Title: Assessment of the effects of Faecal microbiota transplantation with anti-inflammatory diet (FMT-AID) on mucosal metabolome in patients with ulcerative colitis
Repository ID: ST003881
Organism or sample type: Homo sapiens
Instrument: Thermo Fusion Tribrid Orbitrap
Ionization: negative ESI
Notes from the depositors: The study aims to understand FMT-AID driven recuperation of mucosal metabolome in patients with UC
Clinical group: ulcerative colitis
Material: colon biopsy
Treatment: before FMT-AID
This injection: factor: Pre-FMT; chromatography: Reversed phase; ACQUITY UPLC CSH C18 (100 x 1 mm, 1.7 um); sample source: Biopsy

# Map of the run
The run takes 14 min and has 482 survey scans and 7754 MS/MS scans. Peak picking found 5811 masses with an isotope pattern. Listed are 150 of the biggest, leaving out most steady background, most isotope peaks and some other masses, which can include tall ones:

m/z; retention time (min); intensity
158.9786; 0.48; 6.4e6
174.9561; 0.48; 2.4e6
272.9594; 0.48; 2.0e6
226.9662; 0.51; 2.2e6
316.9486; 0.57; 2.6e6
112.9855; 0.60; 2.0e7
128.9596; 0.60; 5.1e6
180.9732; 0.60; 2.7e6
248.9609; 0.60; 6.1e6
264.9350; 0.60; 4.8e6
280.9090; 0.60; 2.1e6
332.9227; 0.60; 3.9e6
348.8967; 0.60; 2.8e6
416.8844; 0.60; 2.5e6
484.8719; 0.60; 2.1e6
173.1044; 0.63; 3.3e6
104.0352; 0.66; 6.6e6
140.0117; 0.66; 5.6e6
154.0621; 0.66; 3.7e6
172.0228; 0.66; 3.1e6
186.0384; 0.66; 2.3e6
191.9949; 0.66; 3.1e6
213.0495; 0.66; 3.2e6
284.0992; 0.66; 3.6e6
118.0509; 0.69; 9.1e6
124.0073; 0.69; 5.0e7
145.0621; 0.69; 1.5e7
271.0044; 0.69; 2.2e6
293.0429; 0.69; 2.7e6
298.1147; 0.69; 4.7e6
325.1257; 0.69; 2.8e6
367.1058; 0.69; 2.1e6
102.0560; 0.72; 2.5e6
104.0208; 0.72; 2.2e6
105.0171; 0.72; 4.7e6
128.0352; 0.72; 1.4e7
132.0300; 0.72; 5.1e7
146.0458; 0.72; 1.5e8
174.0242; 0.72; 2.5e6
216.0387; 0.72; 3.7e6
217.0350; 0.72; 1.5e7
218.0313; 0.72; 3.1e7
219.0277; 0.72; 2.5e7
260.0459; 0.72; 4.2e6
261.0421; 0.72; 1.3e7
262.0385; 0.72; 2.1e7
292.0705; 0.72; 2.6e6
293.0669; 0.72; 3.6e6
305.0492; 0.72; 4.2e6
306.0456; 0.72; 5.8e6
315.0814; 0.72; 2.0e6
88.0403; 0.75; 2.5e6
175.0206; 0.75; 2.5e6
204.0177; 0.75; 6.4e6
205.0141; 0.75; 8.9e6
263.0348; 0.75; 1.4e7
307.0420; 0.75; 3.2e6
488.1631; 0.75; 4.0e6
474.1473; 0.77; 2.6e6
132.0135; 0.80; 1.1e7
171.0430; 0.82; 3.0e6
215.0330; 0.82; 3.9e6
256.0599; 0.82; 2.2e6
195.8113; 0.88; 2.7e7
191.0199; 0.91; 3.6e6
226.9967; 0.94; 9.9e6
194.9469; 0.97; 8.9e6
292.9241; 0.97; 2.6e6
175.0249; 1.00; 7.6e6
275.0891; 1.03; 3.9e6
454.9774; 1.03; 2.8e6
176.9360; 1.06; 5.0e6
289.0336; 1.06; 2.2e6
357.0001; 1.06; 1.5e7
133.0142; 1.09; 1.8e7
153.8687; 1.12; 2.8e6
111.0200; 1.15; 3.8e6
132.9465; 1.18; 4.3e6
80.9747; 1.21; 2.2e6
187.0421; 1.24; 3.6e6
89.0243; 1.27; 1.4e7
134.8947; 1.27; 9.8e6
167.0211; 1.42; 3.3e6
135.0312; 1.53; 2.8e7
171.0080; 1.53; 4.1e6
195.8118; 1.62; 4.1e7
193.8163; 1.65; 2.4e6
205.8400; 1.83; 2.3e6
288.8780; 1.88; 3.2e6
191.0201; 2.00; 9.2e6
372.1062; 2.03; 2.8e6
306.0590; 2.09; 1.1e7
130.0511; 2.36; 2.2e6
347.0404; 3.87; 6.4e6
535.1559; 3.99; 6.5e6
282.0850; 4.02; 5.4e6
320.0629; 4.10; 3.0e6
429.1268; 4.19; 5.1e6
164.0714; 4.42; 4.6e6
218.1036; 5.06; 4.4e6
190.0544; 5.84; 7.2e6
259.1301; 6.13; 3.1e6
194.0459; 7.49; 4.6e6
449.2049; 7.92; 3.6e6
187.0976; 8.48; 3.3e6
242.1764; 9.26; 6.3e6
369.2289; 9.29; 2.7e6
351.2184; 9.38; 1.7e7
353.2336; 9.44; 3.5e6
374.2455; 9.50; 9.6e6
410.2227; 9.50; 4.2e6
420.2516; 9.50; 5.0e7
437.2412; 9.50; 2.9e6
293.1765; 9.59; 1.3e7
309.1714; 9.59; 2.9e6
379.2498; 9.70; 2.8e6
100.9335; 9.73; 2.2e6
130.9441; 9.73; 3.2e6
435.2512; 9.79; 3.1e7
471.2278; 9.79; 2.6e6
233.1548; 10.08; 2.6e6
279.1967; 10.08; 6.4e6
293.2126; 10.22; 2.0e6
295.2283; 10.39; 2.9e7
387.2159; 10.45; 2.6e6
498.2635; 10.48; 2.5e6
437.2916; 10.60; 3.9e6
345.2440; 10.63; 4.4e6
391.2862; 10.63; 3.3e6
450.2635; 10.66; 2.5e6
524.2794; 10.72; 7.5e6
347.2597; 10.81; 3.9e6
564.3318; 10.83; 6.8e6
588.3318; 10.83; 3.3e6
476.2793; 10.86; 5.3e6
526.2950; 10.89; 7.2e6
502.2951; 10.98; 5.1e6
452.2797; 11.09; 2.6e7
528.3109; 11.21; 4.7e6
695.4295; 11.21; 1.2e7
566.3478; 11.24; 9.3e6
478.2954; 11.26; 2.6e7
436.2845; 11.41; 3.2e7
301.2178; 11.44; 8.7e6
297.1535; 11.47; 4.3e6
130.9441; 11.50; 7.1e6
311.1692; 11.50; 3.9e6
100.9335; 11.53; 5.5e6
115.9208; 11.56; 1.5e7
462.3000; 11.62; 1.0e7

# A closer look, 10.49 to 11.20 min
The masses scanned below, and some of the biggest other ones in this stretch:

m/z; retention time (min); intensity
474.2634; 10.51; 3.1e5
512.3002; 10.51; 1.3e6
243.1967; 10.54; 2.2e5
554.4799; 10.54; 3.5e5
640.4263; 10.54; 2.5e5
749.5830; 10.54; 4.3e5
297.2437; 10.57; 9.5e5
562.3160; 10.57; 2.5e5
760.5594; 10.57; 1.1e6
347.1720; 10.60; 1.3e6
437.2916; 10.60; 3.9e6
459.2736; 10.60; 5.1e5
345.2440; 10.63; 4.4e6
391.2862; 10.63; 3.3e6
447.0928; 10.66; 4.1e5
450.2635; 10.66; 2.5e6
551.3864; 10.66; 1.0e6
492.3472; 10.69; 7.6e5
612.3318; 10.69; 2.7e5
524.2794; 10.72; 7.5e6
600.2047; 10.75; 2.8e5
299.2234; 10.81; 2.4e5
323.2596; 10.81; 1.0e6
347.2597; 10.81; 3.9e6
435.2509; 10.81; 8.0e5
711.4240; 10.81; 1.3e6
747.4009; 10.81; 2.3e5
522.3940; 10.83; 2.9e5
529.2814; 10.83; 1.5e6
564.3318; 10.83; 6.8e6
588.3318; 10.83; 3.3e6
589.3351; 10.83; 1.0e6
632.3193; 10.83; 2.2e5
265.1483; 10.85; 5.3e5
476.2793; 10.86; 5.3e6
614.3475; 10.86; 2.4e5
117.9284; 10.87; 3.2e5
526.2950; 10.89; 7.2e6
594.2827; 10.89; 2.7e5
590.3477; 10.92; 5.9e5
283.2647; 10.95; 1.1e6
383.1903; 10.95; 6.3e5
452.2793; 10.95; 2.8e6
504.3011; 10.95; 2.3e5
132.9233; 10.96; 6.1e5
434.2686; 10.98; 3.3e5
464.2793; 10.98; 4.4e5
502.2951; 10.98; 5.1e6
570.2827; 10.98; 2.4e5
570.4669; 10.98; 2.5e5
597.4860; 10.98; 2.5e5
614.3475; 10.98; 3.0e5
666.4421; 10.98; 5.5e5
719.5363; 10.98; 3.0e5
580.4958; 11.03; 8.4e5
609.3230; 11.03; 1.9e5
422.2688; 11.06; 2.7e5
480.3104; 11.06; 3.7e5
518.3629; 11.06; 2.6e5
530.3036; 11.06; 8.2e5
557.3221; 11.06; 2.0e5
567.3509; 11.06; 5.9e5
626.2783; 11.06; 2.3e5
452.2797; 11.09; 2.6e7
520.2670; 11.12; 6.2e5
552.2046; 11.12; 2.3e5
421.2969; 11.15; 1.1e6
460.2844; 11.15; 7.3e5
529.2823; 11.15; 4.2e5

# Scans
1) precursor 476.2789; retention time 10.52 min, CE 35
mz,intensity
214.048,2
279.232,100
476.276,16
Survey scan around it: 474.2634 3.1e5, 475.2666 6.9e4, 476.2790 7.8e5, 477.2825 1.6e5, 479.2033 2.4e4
Likely formula C23H44NO7P ([M-H]-, ion C23H43NO7P-). Estimated probability 1.00. Likely class: Glycerophospholipids.
Peaks: 279.232: C18H31O2-; 476.276: precursor

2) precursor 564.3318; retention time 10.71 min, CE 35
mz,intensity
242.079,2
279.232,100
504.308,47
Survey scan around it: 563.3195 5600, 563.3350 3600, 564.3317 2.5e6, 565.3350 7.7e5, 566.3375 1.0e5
lysophosphatidylcholine; LPC 18:2; C26H50NO7P; [M+HCOO]-. Double-bond position and branching are not determined.
Peaks: 279.232: C18H31O2-; 504.308: C25H47NO7P- (C2H4O2 lost)

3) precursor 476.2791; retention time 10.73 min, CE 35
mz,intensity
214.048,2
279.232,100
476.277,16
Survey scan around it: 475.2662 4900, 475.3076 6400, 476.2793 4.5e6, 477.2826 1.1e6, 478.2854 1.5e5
Lipid: LPE 18:2 (C23H44NO7P, [M-H]-). Double-bond position and branching are not determined.
Peaks: 279.232: C18H31O2-; 476.277: precursor

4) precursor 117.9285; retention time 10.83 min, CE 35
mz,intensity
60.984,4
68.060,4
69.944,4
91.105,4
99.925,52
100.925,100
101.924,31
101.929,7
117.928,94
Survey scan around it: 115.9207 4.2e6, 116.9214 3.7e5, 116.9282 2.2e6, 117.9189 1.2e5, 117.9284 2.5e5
Likely inorganic or metal-containing ion. This scan alone may not settle the call. Estimated probability 0.78.

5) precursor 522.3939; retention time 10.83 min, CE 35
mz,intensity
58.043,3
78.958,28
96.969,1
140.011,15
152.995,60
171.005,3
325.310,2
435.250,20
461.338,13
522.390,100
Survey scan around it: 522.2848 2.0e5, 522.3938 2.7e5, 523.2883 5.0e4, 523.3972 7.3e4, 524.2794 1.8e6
Tentatively the lipid LPE O-22:0 (C27H58NO6P, [M-H]-). Estimated probability 0.52.
Peaks: 78.958: O3P-; 140.011: C2H7NO4P-; 152.995: C3H6O5P-; 171.005: C3H8O6P-; 461.338: C25H50O5P- (C2H7NO lost); 522.390: precursor

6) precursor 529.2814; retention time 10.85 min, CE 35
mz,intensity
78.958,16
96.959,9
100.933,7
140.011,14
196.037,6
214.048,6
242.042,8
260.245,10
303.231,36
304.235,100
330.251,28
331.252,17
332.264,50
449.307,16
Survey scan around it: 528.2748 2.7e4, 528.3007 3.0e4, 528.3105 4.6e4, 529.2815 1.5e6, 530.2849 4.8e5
Tentative composition C30H41O8-. This scan alone may not settle the call.

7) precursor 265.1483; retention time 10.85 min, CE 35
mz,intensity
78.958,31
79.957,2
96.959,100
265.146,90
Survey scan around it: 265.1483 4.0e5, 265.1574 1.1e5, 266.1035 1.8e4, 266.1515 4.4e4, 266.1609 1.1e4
Likely Dodecyl sulfate, CCCCCCCCCCCCOS(=O)(=O)O or a close isomer (C12H26O4S, [M-H]-). Estimated probability 0.89. Likely class: Organic sulfuric acids and derivatives.
Peaks: 96.959: HO4S-; 265.146: precursor

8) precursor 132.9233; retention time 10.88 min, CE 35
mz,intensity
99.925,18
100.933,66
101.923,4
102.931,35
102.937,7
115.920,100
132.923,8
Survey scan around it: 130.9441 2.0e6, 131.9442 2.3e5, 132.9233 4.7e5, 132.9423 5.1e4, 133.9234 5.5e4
Likely inorganic or metal-containing ion. Estimated probability 0.80.

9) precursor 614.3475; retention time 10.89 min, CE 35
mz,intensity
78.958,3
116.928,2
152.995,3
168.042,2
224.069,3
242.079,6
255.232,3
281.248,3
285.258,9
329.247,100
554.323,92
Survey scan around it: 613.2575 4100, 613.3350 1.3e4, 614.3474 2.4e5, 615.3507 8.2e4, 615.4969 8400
Fragments are those of a lysophosphatidylcholine. Mass fits LPC 22:5, C30H52NO7P, as [M+HCOO]-.
Peaks: 242.079: C7H17NO6P-; 285.258: C21H33-; 329.247: C22H33O2-; 554.323: C29H49NO7P- (C2H4O2 lost)

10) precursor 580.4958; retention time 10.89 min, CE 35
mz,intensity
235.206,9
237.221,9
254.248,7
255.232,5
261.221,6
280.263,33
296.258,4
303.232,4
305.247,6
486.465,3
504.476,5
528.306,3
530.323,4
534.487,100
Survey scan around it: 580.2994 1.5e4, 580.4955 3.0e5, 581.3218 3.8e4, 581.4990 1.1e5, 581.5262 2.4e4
Likely the lipid Cer 34:2;O2 (C34H65NO3, [M+HCOO]-). Estimated probability 0.81.
Peaks: 235.206: C16H27O-; 237.221: C16H29O-; 254.248: C16H32NO-; 255.232: C16H31O2-; 261.221: C18H29O-; 280.263: C18H34NO-; 296.258: C18H34NO2-; 305.247: C20H33O2-; 504.476: C33H62NO2- (C2H4O3 lost); 534.487: C34H64NO3- (CH2O2 lost)

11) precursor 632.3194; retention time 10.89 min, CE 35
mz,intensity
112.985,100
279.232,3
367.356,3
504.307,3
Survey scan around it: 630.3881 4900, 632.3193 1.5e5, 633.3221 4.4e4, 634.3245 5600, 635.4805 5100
Comes out with scan 2, and the two masses fit one molecule, C26H50NO7P, as [M+HCOO]- there and [M+HCOO+HCOONa]- here. The ion is then C28H52NNaO11P-.
Peaks: 112.985: C2H2NaO4-

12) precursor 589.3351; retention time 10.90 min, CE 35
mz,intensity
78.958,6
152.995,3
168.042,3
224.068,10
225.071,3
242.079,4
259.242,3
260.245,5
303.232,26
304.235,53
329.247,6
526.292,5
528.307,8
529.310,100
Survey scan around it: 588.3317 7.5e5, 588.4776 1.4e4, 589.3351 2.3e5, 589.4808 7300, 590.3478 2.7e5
The ion is C29H51NO9P-. The selected precursor is its M+1 isotope peak.

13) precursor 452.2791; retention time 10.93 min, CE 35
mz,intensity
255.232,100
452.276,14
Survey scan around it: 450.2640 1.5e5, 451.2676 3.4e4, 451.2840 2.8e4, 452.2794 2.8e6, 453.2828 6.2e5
Tentatively the lipid LPE 16:0 (C21H44NO7P, [M-H]-). Estimated probability 0.67.
Peaks: 255.232: C16H31O2-; 452.276: precursor

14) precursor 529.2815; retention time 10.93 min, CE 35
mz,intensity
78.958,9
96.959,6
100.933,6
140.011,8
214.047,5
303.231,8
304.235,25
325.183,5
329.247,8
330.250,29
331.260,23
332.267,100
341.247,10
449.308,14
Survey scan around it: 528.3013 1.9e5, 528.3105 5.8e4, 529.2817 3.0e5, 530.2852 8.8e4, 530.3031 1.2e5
Tentative composition C30H41O8-. This scan alone may not settle the call. Much of the strong signal is not assigned to this ion.

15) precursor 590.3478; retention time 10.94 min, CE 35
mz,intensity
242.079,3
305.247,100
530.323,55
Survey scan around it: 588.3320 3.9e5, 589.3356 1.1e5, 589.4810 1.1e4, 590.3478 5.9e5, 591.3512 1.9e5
Level 3: LPC 20:3 | C28H52NO7P | [M+HCOO]-. The chain is known only by its carbons and double bonds.
Peaks: 305.247: C20H33O2-; 530.323: C27H49NO7P- (C2H4O2 lost)

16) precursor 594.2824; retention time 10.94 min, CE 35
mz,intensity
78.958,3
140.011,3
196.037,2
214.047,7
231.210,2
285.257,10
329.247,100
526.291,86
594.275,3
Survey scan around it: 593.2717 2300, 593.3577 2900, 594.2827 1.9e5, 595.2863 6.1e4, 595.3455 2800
Tentative composition C28H46NNaO9P-. This ion alone may not settle the call. Estimated probability 0.56.
Peaks: 285.257: C21H33-; 329.247: C22H33O2-; 526.291: C27H45NO7P- (CHNaO2 lost); 594.275: precursor

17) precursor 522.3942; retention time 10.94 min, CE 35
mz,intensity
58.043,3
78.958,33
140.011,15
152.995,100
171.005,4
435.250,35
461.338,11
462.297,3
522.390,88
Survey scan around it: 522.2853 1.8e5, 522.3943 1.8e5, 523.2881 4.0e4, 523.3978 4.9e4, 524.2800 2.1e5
Tentatively the lipid LPE O-22:0 (C27H58NO6P, [M-H]-). Estimated probability 0.52. The spectrum may be mixed.
Peaks: 78.958: O3P-; 140.011: C2H7NO4P-; 152.995: C3H6O5P-; 171.005: C3H8O6P-; 461.338: C25H50O5P- (C2H7NO lost); 522.390: precursor

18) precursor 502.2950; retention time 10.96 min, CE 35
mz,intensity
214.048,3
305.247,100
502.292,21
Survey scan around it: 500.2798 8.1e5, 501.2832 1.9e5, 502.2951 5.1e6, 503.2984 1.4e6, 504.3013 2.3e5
Lipid: LPE 20:3 (C25H46NO7P, [M-H]-).
Peaks: 305.247: C20H33O2-; 502.292: precursor

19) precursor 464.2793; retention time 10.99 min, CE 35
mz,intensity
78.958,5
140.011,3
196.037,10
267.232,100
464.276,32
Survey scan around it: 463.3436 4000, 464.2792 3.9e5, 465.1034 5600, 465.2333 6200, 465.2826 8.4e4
lysophosphatidylethanolamine; LPE 17:1; C22H44NO7P; [M-H]-.
Peaks: 78.958: O3P-; 196.037: C5H11NO5P-; 267.232: C17H31O2-; 464.276: precursor

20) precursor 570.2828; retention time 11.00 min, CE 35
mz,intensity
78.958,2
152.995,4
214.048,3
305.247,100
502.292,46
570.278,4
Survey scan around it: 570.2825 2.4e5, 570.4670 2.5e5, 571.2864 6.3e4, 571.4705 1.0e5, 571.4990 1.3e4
Elutes with scan 18, and together they fit one molecule, C25H46NO7P, as [M-H]- there and [M-H+HCOONa]- here. Going by this scan only: Tentative composition C28H45NO9P-. This ion alone may not settle the call. Estimated probability 0.71. The spectrum may be mixed.
Peaks: 305.247: C20H33O2-; 570.278: precursor

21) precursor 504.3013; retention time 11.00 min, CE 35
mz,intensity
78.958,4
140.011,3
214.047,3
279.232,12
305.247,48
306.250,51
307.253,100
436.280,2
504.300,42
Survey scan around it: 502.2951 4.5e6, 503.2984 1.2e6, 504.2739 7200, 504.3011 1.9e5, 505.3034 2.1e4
Tentative composition C25H45NO7P-. The selected precursor is its M+2 isotope peak.

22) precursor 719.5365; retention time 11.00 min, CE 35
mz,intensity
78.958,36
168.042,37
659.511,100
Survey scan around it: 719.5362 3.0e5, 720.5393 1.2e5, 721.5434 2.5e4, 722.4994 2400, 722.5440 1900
Likely the lipid SM 32:1;O2 (C37H75N2O6P, [M+HCOO]-). Estimated probability 0.87.
Peaks: 78.958: O3P-; 168.042: C4H11NO4P-; 659.511: C36H72N2O6P- (C2H4O2 lost)

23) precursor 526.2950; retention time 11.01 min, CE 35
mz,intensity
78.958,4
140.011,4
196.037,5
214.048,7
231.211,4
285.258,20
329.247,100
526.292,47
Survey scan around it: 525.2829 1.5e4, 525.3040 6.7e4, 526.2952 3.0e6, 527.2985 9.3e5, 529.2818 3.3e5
lysophosphatidylethanolamine; LPE 22:5; C27H46NO7P; [M-H]-. The chain is known only by its carbons and double bonds.
Peaks: 196.037: C5H11NO5P-; 214.048: C5H13NO6P-; 285.258: C21H33-; 329.247: C22H33O2-; 526.292: precursor

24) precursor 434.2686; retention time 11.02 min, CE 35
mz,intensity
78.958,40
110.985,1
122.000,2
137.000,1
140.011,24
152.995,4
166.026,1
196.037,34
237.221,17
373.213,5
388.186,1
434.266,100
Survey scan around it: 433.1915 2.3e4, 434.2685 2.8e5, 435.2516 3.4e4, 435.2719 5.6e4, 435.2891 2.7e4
The ion is C21H41NO6P-. Estimated probability 1.00.
Peaks: 78.958: O3P-; 122.000: C2H5NO3P-; 140.011: C2H7NO4P-; 152.995: C3H6O5P-; 196.037: C5H11NO5P-; 237.221: C16H29O-; 373.213: C19H34O5P- (C2H7NO lost); 434.266: precursor

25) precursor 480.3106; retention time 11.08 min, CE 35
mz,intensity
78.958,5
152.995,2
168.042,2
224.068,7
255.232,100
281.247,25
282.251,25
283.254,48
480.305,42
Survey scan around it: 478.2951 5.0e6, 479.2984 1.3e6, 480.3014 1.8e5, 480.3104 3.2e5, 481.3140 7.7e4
The ion is C23H47NO7P-. Estimated probability 0.98.
Peaks: 78.958: O3P-; 224.068: C7H15NO5P-; 255.232: C16H31O2-; 281.247: C18H33O2-; 480.305: precursor

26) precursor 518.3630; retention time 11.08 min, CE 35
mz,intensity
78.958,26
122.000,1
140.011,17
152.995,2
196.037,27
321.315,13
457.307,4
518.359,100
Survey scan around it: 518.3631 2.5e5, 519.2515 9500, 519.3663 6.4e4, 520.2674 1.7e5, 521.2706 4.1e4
The ion is C27H53NO6P-. Estimated probability 1.00.
Peaks: 78.958: O3P-; 122.000: C2H5NO3P-; 140.011: C2H7NO4P-; 152.995: C3H6O5P-; 196.037: C5H11NO5P-; 321.315: C22H41O-; 457.307: C25H46O5P- (C2H7NO lost); 518.359: precursor

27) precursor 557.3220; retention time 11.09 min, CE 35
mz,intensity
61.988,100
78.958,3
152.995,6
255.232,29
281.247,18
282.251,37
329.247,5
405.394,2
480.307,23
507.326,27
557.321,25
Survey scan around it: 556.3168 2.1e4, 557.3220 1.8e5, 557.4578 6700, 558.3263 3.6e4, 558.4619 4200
The ion is C26H52ClNO7P-. The selected precursor is its M+1 isotope peak. Estimated probability 0.95.

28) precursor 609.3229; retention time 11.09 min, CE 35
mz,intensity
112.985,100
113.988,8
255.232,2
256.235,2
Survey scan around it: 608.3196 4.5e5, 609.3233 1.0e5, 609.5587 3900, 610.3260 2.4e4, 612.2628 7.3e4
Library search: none. Formula candidates: C23H53N4O10S2- 0.12.

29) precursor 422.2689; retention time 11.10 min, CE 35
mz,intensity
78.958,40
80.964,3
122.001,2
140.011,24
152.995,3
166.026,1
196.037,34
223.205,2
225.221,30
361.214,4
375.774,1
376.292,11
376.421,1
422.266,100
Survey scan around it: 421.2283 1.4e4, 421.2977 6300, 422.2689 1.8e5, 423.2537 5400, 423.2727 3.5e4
The ion is C20H41NO6P-. Estimated probability 1.00. Likely class: Glycerophospholipids.
Peaks: 78.958: O3P-; 122.001: C2H5NO3P-; 140.011: C2H7NO4P-; 152.995: C3H6O5P-; 196.037: C5H11NO5P-; 223.205: C15H27O-; 225.221: C15H29O-; 361.214: C18H34O5P- (C2H7NO lost); 422.266: precursor

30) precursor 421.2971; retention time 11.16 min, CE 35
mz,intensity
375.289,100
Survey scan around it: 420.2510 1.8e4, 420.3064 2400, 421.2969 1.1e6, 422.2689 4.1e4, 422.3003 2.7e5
The ion is C25H41O5-. Estimated probability 1.00.
Peaks: 375.289: C24H39O3- (CH2O2 lost)

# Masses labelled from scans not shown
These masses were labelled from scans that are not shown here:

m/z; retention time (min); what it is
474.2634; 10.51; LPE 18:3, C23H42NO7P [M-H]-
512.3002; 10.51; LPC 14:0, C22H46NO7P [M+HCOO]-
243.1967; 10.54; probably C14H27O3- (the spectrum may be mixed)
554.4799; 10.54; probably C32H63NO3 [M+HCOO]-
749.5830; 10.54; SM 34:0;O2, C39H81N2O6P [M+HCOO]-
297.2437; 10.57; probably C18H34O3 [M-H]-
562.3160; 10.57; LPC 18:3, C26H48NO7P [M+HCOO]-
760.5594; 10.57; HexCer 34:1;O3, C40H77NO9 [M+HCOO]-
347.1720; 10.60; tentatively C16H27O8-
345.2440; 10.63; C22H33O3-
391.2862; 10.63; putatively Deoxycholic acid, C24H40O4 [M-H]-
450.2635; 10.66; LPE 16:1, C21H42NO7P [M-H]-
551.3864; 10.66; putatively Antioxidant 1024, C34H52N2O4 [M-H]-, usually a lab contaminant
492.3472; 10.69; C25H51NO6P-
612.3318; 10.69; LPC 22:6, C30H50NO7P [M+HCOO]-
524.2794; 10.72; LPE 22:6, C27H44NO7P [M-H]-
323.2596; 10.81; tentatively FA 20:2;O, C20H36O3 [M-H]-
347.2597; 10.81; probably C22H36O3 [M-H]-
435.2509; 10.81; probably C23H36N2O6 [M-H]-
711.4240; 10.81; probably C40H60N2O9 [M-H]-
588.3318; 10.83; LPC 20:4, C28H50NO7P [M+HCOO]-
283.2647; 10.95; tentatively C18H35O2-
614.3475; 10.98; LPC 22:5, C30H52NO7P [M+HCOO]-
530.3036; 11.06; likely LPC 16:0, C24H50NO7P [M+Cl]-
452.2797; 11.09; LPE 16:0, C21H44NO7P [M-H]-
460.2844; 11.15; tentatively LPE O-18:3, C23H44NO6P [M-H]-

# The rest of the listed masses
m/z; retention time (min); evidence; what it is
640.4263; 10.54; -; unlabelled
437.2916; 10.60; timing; probably [M+HCOO]- of the molecule that gives 391.2862 (putatively Deoxycholic acid)
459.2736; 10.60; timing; probably [M-H+HCOONa]- of the molecule that gives 391.2862 (putatively Deoxycholic acid)
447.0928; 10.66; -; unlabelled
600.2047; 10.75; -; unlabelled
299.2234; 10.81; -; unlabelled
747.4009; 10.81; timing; probably [M+Cl]- of the molecule that gives 711.4240 (C40H60N2O9)
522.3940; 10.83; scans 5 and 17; tentatively LPE O-22:0, C27H58NO6P [M-H]-
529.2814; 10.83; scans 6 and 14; tentatively C30H41O8-
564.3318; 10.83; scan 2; LPC 18:2, C26H50NO7P [M+HCOO]-
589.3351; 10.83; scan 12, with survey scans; probably an isotope peak of 588.3318
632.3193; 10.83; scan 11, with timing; probably [M+HCOO+HCOONa]- of the molecule that gives 564.3318 (LPC 18:2)
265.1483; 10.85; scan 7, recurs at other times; likely Dodecyl sulfate or an isomer, C12H26O4S [M-H]-, usually a lab contaminant (perhaps background, or a peak's tail)
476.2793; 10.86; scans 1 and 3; LPE 18:2, C23H44NO7P [M-H]-
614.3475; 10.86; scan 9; LPC 22:5, C30H52NO7P [M+HCOO]-
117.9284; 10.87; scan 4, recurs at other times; probably an inorganic or metal-containing ion (perhaps background, or a peak's tail)
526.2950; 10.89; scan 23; LPE 22:5, C27H46NO7P [M-H]-
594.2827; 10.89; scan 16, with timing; probably [M-H+HCOONa]- of the molecule that gives 526.2950 (LPE 22:5)
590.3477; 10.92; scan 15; LPC 20:3, C28H52NO7P [M+HCOO]-
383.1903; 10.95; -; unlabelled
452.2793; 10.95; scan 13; tentatively LPE 16:0, C21H44NO7P [M-H]-
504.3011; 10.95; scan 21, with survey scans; probably an isotope peak of 502.2951
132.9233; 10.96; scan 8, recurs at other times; probably an inorganic or metal-containing ion (perhaps background, or a peak's tail)
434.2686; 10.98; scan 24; C21H41NO6P-
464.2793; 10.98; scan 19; LPE 17:1, C22H44NO7P [M-H]-
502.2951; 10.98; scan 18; LPE 20:3, C25H46NO7P [M-H]-
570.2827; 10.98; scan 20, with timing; tentatively C28H45NO9P- (the spectrum may be mixed), though it may just be [M-H+HCOONa]- of the molecule that gives 502.2951 (LPE 20:3)
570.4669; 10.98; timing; probably [M+Cl]- of the molecule that gives 580.4958 (likely Cer 34:2;O2)
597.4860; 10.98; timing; probably [M+NO3]- of the molecule that gives 580.4958 (likely Cer 34:2;O2)
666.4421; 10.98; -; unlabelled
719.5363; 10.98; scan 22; likely SM 32:1;O2, C37H75N2O6P [M+HCOO]-
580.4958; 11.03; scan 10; likely Cer 34:2;O2, C34H65NO3 [M+HCOO]-
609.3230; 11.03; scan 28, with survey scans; probably an isotope peak of 608.3196
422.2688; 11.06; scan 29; C20H41NO6P-
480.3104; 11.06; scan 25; C23H47NO7P-
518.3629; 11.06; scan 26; C27H53NO6P-
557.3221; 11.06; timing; probably [M+NO3]- of the molecule that gives 530.3036 (likely LPC 16:0)
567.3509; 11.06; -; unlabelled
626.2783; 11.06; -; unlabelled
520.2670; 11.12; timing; probably [M-H+HCOONa]- of the molecule that gives 452.2797 (LPE 16:0)
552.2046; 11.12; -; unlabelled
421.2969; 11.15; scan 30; C25H41O5-
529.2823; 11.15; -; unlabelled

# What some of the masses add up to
- At 10.63 min, 3 masses probably come from one molecule, putatively Deoxycholic acid (C24H40O4): 391.2862 [M-H]-, 437.2916 [M+HCOO]- and 459.2736 [M-H+HCOONa]-.
- At 10.81 min, 2 masses probably come from one molecule, C40H60N2O9: 711.4240 [M-H]- and 747.4009 [M+Cl]-.
- At 10.83 min, 2 masses probably come from one molecule, LPC 18:2 (C26H50NO7P): 564.3318 [M+HCOO]- and 632.3193 [M+HCOO+HCOONa]-.
- At 10.89 min, 2 masses probably come from one molecule, LPE 22:5 (C27H46NO7P): 526.2950 [M-H]- and 594.2827 [M-H+HCOONa]-.
- At 11.03 min, 3 masses probably come from one molecule, likely Cer 34:2;O2 (C34H65NO3): 580.4958 [M+HCOO]-, 570.4669 [M+Cl]- and 597.4860 [M+NO3]-.
- At 11.06 min, 2 masses probably come from one molecule, likely LPC 16:0 (C24H50NO7P): 530.3036 [M+Cl]- and 557.3221 [M+NO3]-.
- At 11.09 min, 2 masses probably come from one molecule, LPE 16:0 (C21H44NO7P): 452.2797 [M-H]- and 520.2670 [M-H+HCOONa]-.